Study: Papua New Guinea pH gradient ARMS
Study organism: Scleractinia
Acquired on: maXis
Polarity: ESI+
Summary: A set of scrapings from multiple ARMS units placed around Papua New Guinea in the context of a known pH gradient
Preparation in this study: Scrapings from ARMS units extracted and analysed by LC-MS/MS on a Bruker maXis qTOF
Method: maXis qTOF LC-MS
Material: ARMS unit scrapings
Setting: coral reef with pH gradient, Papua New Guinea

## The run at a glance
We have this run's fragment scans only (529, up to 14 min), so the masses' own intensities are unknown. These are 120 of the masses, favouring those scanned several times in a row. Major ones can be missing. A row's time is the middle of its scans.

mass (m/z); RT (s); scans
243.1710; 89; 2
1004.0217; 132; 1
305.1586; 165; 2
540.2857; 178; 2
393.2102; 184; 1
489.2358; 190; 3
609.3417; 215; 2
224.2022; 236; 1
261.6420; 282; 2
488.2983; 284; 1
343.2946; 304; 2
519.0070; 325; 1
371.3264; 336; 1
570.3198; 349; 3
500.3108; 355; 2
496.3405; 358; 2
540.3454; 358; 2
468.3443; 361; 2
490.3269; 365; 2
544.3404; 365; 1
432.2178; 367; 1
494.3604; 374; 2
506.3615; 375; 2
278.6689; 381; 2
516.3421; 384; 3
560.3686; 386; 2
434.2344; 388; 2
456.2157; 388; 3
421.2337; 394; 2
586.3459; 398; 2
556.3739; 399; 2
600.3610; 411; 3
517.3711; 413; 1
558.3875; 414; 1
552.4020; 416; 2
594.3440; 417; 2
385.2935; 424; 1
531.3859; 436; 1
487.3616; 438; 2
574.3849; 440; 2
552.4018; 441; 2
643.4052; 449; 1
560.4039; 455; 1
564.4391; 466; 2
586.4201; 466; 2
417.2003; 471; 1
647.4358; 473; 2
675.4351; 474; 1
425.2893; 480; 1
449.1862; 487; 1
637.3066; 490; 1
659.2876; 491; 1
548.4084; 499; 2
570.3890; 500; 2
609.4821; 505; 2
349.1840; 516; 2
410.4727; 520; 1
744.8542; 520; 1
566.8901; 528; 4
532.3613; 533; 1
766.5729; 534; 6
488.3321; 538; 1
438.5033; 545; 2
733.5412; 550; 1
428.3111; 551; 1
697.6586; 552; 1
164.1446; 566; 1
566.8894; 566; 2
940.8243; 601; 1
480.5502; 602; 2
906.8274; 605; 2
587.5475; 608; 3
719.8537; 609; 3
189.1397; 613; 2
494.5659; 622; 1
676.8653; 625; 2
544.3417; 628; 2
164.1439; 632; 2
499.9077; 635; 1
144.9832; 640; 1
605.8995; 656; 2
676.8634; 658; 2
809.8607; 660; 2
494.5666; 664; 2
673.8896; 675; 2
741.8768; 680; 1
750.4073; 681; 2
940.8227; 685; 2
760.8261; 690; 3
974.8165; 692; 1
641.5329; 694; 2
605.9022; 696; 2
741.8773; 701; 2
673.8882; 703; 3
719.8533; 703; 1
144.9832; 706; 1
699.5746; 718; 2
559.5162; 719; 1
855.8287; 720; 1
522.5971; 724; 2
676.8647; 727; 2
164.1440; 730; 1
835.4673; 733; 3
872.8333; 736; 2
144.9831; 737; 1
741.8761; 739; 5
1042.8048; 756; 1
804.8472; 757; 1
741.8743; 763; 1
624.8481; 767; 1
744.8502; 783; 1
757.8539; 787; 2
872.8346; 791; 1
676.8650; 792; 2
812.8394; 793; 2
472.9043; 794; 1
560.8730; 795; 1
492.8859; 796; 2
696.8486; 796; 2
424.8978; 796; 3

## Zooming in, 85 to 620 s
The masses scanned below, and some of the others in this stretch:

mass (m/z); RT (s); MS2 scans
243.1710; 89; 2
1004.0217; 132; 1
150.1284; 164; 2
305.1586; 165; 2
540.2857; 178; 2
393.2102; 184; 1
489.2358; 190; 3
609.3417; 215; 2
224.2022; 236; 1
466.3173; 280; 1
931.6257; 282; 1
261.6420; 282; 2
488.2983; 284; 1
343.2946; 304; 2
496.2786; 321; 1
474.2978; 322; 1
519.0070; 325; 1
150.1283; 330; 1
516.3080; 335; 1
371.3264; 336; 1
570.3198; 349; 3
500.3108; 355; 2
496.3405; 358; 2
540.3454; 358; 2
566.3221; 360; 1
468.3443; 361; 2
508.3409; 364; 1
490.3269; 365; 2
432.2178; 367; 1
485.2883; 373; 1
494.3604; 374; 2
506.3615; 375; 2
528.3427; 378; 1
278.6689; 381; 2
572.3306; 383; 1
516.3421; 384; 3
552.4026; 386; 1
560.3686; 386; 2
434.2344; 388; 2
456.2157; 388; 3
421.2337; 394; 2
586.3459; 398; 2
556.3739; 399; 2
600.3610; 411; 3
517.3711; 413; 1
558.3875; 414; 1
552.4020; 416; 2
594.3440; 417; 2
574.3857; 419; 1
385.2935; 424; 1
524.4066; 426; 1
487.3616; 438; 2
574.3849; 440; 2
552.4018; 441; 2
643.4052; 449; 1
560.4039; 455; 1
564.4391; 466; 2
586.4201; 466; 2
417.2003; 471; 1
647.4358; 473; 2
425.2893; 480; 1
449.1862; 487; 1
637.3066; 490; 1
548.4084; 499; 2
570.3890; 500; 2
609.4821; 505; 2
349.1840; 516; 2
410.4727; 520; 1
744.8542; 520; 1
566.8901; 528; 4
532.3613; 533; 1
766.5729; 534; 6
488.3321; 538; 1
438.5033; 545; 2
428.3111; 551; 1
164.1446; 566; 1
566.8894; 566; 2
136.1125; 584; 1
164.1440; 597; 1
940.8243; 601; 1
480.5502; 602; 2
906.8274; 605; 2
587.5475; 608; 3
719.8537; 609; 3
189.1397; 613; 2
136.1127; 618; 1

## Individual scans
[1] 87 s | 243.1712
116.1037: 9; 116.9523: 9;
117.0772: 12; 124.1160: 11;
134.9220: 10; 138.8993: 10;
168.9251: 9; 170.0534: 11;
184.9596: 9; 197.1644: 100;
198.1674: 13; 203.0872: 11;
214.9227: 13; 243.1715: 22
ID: Best ion formula, uncertain: C12H23N2O3+. This scan alone may not settle the call. (p = 0.79).
Peak formulas, by exact mass:
- 197.1644 C11H21N2O+
- 243.1715 precursor

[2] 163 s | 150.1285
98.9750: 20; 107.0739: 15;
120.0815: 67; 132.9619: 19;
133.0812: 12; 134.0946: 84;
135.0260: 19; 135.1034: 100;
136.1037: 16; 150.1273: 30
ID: Ion formula C10H16N+; adduct and structure open. (p = 1.00). Class: Pyridines and derivatives.
Peak formulas, by exact mass:
- 120.0815 C8H10N+
- 134.0946 C9H12N+
- 150.1273 precursor

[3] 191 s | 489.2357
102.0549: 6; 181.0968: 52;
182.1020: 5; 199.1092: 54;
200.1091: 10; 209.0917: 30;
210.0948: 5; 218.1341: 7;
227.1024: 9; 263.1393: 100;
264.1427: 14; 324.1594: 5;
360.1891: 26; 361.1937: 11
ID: Likely formula C24H32N4O7 ([M+H]+, ion C24H33N4O7+). (p = 0.97). Class: Polypeptides.
Possible structures for C24H32N4O7 [M+H]+ (probability):
- 0.16 NC(CCC(=O)O)C(=O)N1CCCC1C(=O)N1CCCC1C(=O)NC(Cc1ccccc1)C(=O)O (in silico)
- 0.84 not listed
Peak formulas, by exact mass:
- 102.0549 C4H8NO2+
- 181.0968 C9H13N2O2+
- 209.0917 C10H13N2O3+
- 227.1024 C10H15N2O4+
- 324.1594 C20H22NO3+
- 360.1891 C19H26N3O4+

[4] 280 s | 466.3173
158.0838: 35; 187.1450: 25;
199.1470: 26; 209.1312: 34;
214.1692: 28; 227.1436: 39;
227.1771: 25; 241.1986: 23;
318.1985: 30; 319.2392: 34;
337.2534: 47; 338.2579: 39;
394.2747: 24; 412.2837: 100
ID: Ion formula C26H44NO6+; adduct and structure open. (p = 0.98). Class: Steroids and steroid derivatives.
Peak formulas, by exact mass:
- 199.1470 C15H19+
- 209.1312 C16H17+
- 227.1436 C16H19O+
- 227.1771 C17H23+
- 319.2392 C24H31+
- 394.2747 C26H36NO2+
- 412.2837 C26H38NO3+

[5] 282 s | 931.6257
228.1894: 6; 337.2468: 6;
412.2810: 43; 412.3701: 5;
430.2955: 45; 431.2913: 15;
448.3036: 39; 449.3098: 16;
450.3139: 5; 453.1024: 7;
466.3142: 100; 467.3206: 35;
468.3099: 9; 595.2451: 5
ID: Ion formula C52H87N2O12+; adduct and structure open. (p = 1.00). Class: Steroids and steroid derivatives.
Peak formulas, by exact mass:
- 337.2468 C19H33N2O3+
- 412.2810 C26H38NO3+
- 430.2955 C26H40NO4+
- 595.2451 C28H39N2O12+

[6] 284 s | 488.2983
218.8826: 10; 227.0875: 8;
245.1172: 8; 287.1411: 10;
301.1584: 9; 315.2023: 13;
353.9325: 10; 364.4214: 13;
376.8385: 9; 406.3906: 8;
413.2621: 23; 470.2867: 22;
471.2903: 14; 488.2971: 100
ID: [M+Na]+ of C26H43NO6; a weak lead is glycocholic acid, CC(CCC(=O)NCC(=O)O)C1CCC2C3C(O)CC4CC(O)CCC4(C)C3CC(O)C12C or something close to it. This scan alone may not settle the call. (p = 0.53).
Peak formulas, by exact mass:
- 245.1172 C15H17O3+
- 301.1584 C13H26NaO6+
- 413.2621 C24H38NaO4+
- 470.2867 C26H41NNaO5+
- 488.2971 precursor

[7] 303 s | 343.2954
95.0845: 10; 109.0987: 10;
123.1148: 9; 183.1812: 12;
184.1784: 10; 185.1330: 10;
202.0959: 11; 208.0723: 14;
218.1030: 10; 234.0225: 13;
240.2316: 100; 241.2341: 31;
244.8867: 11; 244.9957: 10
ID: Ion formula C19H39N2O3+; adduct and structure open. Much of the strong signal is not assigned to this ion.

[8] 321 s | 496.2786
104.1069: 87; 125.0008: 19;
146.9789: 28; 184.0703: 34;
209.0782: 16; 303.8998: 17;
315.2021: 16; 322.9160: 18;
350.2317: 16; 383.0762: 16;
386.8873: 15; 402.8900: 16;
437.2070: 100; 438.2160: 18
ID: Ion formula C24H44NNaO6P+; adduct and structure open. Another ion of the same compound would help confirm this. (p = 0.94).
Peak formulas, by exact mass:
- 104.1069 C5H14NO+
- 437.2070 C21H35NaO6P+

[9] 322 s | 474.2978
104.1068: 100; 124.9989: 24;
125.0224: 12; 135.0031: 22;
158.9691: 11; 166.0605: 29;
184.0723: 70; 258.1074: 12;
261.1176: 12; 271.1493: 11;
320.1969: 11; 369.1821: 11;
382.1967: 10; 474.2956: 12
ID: Ion formula C24H45NO6P+; adduct and structure open. (p = 0.96). Class: Glycerophospholipids.
Peak formulas, by exact mass:
- 104.1068 C5H14NO+
- 124.9989 C2H6O4P+
- 125.0224 C6H5O3+
- 166.0605 C5H13NO3P+
- 184.0723 C5H15NO4P+
- 258.1074 C8H21NO6P+
- 320.1969 C15H31NO4P+
- 474.2956 precursor

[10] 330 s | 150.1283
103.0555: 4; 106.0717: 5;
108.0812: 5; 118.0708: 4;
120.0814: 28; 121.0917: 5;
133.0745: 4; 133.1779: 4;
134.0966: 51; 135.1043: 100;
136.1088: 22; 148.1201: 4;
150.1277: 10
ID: Best ion formula, uncertain: C10H16N+. This scan alone may not settle the call. (p = 0.82).
Peak formulas, by exact mass:
- 108.0812 C7H10N+
- 120.0814 C8H10N+
- 134.0966 C9H12N+
- 150.1277 precursor

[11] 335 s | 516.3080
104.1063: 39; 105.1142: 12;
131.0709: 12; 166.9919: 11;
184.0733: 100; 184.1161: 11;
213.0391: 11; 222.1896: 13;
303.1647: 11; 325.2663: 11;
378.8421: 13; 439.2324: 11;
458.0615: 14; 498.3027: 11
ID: A weak lead: LPC 18:4, C26H46NO7P, [M+H]+. (p = 0.58).
Peak formulas, by exact mass:
- 104.1063 C5H14NO+
- 131.0709 C6H11O3+

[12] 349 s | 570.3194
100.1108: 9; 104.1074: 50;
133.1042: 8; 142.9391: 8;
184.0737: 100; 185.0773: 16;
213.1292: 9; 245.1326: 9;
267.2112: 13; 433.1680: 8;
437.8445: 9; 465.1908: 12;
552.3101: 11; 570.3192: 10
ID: Best ion formula, uncertain: C29H49NO8P+. (p = 0.60).
Peak formulas, by exact mass:
- 100.1108 C6H14N+
- 104.1074 C5H14NO+
- 213.1292 C15H17O+
- 245.1326 C19H17+
- 267.2112 C20H27+
- 552.3101 C29H47NO7P+
- 570.3192 precursor

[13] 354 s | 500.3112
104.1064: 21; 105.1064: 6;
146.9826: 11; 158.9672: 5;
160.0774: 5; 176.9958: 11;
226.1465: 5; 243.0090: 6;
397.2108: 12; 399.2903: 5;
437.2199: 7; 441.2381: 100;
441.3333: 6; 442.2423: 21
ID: Best ion formula, uncertain: C24H48NNaO6P+. Another ion of the same compound would help confirm this. (p = 0.88).
Peak formulas, by exact mass:
- 104.1064 C5H14NO+
- 397.2108 C19H35NaO5P+
- 441.2381 C21H39NaO6P+

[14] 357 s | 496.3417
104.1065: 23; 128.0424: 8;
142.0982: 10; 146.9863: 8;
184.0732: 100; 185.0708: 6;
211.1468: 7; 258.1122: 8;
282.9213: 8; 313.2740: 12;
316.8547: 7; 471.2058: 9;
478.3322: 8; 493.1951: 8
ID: Ion formula C24H51NO7P+; adduct and structure open. (p = 0.98). Class: Glycerophospholipids.
Peak formulas, by exact mass:
- 104.1065 C5H14NO+
- 313.2740 C19H37O3+
- 478.3322 C24H49NO6P+

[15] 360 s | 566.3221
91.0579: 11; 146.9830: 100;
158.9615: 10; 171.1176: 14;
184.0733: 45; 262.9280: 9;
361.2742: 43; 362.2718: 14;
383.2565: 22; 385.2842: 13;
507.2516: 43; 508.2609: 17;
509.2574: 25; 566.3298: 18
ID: A weak lead: LPC 20:4, C28H50NO7P, [M+Na]+. (p = 0.58).
Peak formulas, by exact mass:
- 171.1176 C13H15+
- 507.2516 C25H41NaO7P+
- 509.2574 C25H43NaO7P+

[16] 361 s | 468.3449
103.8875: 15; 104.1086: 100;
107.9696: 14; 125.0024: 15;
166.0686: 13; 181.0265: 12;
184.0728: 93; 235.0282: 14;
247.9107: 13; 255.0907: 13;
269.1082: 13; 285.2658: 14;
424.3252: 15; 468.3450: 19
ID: Best ion formula, uncertain: C23H51NO6P+.

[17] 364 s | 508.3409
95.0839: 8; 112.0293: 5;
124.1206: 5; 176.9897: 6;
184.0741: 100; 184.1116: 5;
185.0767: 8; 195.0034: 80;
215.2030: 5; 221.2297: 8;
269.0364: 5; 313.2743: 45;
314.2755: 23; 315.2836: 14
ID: Best ion formula, uncertain: C25H51NO7P+. This scan alone may not settle the call. (p = 0.77).
Peak formulas, by exact mass:
- 95.0839 C7H11+
- 184.1116 C13H14N+
- 195.0034 C5H8O6P+
- 313.2743 C19H37O3+

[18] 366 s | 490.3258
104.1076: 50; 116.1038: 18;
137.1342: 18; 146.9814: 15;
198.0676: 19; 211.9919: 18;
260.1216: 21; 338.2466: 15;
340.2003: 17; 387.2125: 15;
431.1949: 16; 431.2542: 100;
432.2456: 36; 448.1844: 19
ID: A weak lead: LPC O-15:0, C23H50NO6P, [M+Na]+. This scan alone may not settle the call. (p = 0.69).
Peak formulas, by exact mass:
- 104.1076 C5H14NO+
- 146.9814 C2H5NaO4P+
- 431.2542 C20H41NaO6P+
- 432.2456 C19H40NNaO6P+

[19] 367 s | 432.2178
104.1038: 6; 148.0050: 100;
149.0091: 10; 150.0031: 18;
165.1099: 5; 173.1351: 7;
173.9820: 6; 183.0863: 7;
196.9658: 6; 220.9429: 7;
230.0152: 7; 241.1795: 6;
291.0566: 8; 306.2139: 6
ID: Probably FA 20:5 amide of taurine, C22H35NO4S, as [M+Na]+. Another ion of the same compound would help confirm this. (p = 0.75).
Peak formulas, by exact mass:
- 165.1099 C7H17O4+
- 173.1351 C10H21S+
- 173.9820 C3H5NNaO4S+

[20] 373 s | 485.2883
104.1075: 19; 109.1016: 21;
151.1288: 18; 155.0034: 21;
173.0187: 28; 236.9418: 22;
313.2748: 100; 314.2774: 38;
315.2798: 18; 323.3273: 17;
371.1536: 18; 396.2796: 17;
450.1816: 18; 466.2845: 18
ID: A weak lead: LPG 16:0, C22H45O9P, [M+H]+.

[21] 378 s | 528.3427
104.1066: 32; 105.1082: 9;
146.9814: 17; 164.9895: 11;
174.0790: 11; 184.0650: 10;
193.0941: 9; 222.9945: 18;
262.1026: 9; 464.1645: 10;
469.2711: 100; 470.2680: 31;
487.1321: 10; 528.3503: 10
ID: Probably LPC O-18:2, C26H52NO6P, as [M+Na]+. (p = 0.73).
Peak formulas, by exact mass:
- 104.1066 C5H14NO+
- 146.9814 C2H5NaO4P+
- 469.2711 C23H43NaO6P+
- 470.2680 C22H42NNaO6P+

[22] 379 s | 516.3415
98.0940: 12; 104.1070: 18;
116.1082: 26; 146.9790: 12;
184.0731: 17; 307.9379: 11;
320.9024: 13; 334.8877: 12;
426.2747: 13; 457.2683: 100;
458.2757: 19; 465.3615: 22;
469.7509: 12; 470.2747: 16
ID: A weak lead: LPC O-17:1, C25H52NO6P, [M+Na]+. This scan alone may not settle the call. (p = 0.52).
Peak formulas, by exact mass:
- 104.1070 C5H14NO+
- 116.1082 C6H14NO+
- 457.2683 C22H43NaO6P+

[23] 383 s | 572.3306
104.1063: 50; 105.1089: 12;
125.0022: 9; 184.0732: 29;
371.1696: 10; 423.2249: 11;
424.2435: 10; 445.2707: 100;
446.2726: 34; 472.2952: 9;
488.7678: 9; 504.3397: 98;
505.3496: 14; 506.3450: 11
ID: Best ion formula, uncertain: C29H50NO8S+. This spectrum alone may not be enough to confirm it. (p = 0.61).
Peak formulas, by exact mass:
- 104.1063 C5H14NO+
- 445.2707 C27H41O3S+
- 472.2952 C21H46NO8S+

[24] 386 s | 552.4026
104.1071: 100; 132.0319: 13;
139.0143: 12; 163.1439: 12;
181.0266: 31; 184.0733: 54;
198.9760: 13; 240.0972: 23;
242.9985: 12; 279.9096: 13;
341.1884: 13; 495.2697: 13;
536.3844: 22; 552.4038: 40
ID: A weak lead: LPC 20:0, C28H58NO7P, [M+H]+. (p = 0.56).
Peak formulas, by exact mass:
- 104.1071 C5H14NO+
- 139.0143 C3H8O4P+
- 240.0972 C8H19NO5P+
- 552.4038 precursor

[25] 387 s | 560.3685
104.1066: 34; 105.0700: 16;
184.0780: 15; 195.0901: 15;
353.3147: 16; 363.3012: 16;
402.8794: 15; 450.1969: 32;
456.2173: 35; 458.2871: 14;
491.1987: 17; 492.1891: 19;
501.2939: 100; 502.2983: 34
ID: Likely formula C27H56NO7P ([M+Na]+, ion C27H56NNaO7P+). This scan alone may not settle the call. (p = 0.89).
Peak formulas, by exact mass:
- 104.1066 C5H14NO+
- 105.0700 C8H9+
- 501.2939 C24H47NaO7P+

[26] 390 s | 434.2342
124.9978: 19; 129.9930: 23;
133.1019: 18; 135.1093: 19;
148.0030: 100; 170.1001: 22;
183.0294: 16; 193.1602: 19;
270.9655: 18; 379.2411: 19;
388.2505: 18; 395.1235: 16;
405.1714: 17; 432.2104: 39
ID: A weak lead: FA 20:4 amide of taurine, C22H37NO4S, [M+Na]+. Another ion of the same compound would help confirm this. (p = 0.60).
Peak formulas, by exact mass:
- 129.9930 C2H5NNaO2S+
- 133.1019 C10H13+
- 170.1001 C9H16NS+
- 193.1602 C13H21O+

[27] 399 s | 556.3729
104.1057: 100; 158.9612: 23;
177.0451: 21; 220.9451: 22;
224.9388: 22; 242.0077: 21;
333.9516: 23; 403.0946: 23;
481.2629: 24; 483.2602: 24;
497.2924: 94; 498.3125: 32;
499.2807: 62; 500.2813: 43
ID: Best ion formula, uncertain: C28H56NNaO6P+. Another ion of the same compound would help confirm this.

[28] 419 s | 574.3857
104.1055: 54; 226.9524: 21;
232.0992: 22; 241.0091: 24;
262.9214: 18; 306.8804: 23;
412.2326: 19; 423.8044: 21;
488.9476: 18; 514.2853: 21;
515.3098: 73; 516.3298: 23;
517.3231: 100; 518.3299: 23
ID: Ion formula C28H58NNaO7P+; adduct and structure open. This scan alone may not settle the call.

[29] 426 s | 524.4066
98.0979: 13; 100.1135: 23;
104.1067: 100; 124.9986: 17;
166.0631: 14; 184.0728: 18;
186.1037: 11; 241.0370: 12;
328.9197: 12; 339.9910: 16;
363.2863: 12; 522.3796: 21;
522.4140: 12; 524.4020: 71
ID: Ion formula C27H59NO6P+; adduct and structure open. (p = 0.94).
Peak formulas, by exact mass:
- 98.0979 C6H12N+
- 100.1135 C6H14N+
- 104.1067 C5H14NO+
- 124.9986 C2H6O4P+
- 184.0728 C5H15NO4P+
- 524.4020 precursor

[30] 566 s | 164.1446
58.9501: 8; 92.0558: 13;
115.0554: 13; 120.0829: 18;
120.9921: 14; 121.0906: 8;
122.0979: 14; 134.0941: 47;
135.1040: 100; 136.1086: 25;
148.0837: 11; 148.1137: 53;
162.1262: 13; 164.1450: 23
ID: Likely formula C11H17N ([M+H]+, ion C11H18N+). (p = 0.94).
Peak formulas, by exact mass:
- 122.0979 C8H12N+
- 134.0941 C9H12N+

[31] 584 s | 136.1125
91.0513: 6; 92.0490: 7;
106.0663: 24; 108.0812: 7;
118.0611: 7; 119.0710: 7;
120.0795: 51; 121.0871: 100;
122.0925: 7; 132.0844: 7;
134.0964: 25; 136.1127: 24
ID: Ion formula C9H14N+; adduct and structure open. (p = 1.00). Class: Pyridines and derivatives.
Peak formulas, by exact mass:
- 92.0490 C6H6N+
- 106.0663 C7H8N+
- 108.0812 C7H10N+
- 120.0795 C8H10N+
- 136.1127 precursor

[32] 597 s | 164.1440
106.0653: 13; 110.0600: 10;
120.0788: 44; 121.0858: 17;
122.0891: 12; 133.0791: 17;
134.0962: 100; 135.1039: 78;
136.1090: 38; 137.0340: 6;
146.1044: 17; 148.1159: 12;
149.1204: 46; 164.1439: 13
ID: Likely formula C11H17N ([M+H]+, ion C11H18N+). (p = 0.94).
Peak formulas, by exact mass:
- 106.0653 C7H8N+
- 120.0788 C8H10N+
- 134.0962 C9H12N+
- 164.1439 precursor

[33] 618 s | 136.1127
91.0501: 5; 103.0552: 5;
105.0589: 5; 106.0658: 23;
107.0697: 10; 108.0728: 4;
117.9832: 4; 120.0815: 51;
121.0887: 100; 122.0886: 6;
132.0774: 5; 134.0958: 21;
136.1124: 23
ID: Ion formula C9H14N+; adduct and structure open. (p = 1.00). Class: Pyridines and derivatives.
Peak formulas, by exact mass:
- 106.0658 C7H8N+
- 120.0815 C8H10N+
- 136.1124 precursor

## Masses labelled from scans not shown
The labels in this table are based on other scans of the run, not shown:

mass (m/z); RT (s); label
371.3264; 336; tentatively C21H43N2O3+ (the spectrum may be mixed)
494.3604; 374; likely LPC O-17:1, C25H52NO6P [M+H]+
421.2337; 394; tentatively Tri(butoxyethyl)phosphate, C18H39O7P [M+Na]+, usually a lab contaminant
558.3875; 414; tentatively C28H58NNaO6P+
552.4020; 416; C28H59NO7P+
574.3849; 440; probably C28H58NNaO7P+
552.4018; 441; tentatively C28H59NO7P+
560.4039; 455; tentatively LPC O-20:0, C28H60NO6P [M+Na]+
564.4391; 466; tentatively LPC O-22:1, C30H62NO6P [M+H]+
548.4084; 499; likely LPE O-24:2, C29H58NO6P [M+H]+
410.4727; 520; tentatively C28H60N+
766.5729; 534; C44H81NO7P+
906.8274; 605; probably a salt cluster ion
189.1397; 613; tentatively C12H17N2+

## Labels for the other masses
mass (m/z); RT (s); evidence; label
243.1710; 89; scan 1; tentatively C12H23N2O3+
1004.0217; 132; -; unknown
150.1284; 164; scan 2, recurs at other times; C10H16N+ (perhaps background, or a peak's tail)
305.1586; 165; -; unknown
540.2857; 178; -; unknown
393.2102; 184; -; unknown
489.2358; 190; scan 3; probably C24H32N4O7 [M+H]+
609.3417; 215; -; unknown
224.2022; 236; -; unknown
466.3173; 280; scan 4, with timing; probably [M+H]+ of the molecule that gives 488.2983 (tentatively glycocholic acid or an isomer)
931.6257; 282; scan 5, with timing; probably [2M+H]+ of the molecule that gives 488.2983 (tentatively glycocholic acid or an isomer)
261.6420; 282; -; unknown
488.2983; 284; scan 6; tentatively glycocholic acid or an isomer, C26H43NO6 [M+Na]+
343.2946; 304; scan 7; probably C19H39N2O3+ (the spectrum may be mixed)
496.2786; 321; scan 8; probably C24H44NNaO6P+
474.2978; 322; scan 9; C24H45NO6P+
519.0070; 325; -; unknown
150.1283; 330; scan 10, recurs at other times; tentatively C10H16N+ (perhaps background, or a peak's tail)
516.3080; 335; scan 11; tentatively LPC 18:4, C26H46NO7P [M+H]+
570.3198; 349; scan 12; tentatively C29H49NO8P+
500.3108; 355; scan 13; tentatively C24H48NNaO6P+
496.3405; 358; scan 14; C24H51NO7P+
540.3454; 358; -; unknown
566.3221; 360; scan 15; tentatively LPC 20:4, C28H50NO7P [M+Na]+
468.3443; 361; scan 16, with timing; probably [M+H]+ of the molecule that gives 490.3269 (tentatively LPC O-15:0)
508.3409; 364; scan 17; tentatively C25H51NO7P+
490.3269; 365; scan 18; tentatively LPC O-15:0, C23H50NO6P [M+Na]+
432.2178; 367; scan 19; likely FA 20:5 amide of taurine, C22H35NO4S [M+Na]+
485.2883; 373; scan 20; tentatively LPG 16:0, C22H45O9P [M+H]+
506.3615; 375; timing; probably [M+H]+ of the molecule that gives 528.3427 (likely LPC O-18:2)
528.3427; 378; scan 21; likely LPC O-18:2, C26H52NO6P [M+Na]+
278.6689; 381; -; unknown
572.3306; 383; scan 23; tentatively C29H50NO8S+
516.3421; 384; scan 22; tentatively LPC O-17:1, C25H52NO6P [M+Na]+
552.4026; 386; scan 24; tentatively LPC 20:0, C28H58NO7P [M+H]+
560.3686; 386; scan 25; probably C27H56NO7P [M+Na]+
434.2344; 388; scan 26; tentatively FA 20:4 amide of taurine, C22H37NO4S [M+Na]+
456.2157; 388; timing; probably [M+2Na-H]+ of the molecule that gives 434.2344 (tentatively FA 20:4 amide of taurine)
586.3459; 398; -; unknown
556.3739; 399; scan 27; tentatively C28H56NNaO6P+
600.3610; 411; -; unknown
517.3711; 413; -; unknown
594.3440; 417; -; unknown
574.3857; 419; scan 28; probably C28H58NNaO7P+
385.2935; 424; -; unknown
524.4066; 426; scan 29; C27H59NO6P+
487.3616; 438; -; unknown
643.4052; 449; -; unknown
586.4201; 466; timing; probably [M+Na]+ of the molecule that gives 564.4391 (tentatively LPC O-22:1)
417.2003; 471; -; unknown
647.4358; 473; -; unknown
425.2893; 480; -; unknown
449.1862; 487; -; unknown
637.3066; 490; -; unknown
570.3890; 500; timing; probably [M+Na]+ of the molecule that gives 548.4084 (likely LPE O-24:2)
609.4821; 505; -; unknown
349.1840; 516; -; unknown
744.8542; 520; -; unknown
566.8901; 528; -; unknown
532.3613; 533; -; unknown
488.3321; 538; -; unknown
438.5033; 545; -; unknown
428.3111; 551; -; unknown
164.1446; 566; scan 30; probably C11H17N [M+H]+
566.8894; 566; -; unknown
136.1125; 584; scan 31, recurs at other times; C9H14N+ (perhaps background, or a peak's tail)
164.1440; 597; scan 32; probably C11H17N [M+H]+
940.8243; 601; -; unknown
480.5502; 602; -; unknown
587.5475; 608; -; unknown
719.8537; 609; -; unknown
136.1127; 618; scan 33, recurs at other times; C9H14N+ (perhaps background, or a peak's tail)

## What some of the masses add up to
- At 284 s, 3 masses probably come from one molecule, tentatively glycocholic acid or an isomer (C26H43NO6): 488.2983 [M+Na]+, 466.3173 [M+H]+ and 931.6257 [2M+H]+.
- At 365 s, 2 masses probably come from one molecule, tentatively LPC O-15:0 (C23H50NO6P): 490.3269 [M+Na]+ and 468.3443 [M+H]+.
- At 378 s, 2 masses probably come from one molecule, likely LPC O-18:2 (C26H52NO6P): 528.3427 [M+Na]+ and 506.3615 [M+H]+.
- At 388 s, 2 masses probably come from one molecule, tentatively FA 20:4 amide of taurine (C22H37NO4S): 434.2344 [M+Na]+ and 456.2157 [M+2Na-H]+.
- At 466 s, 2 masses probably come from one molecule, tentatively LPC O-22:1 (C30H62NO6P): 564.4391 [M+H]+ and 586.4201 [M+Na]+.
- At 499 s, 2 masses probably come from one molecule, likely LPE O-24:2 (C29H58NO6P): 548.4084 [M+H]+ and 570.3890 [M+Na]+.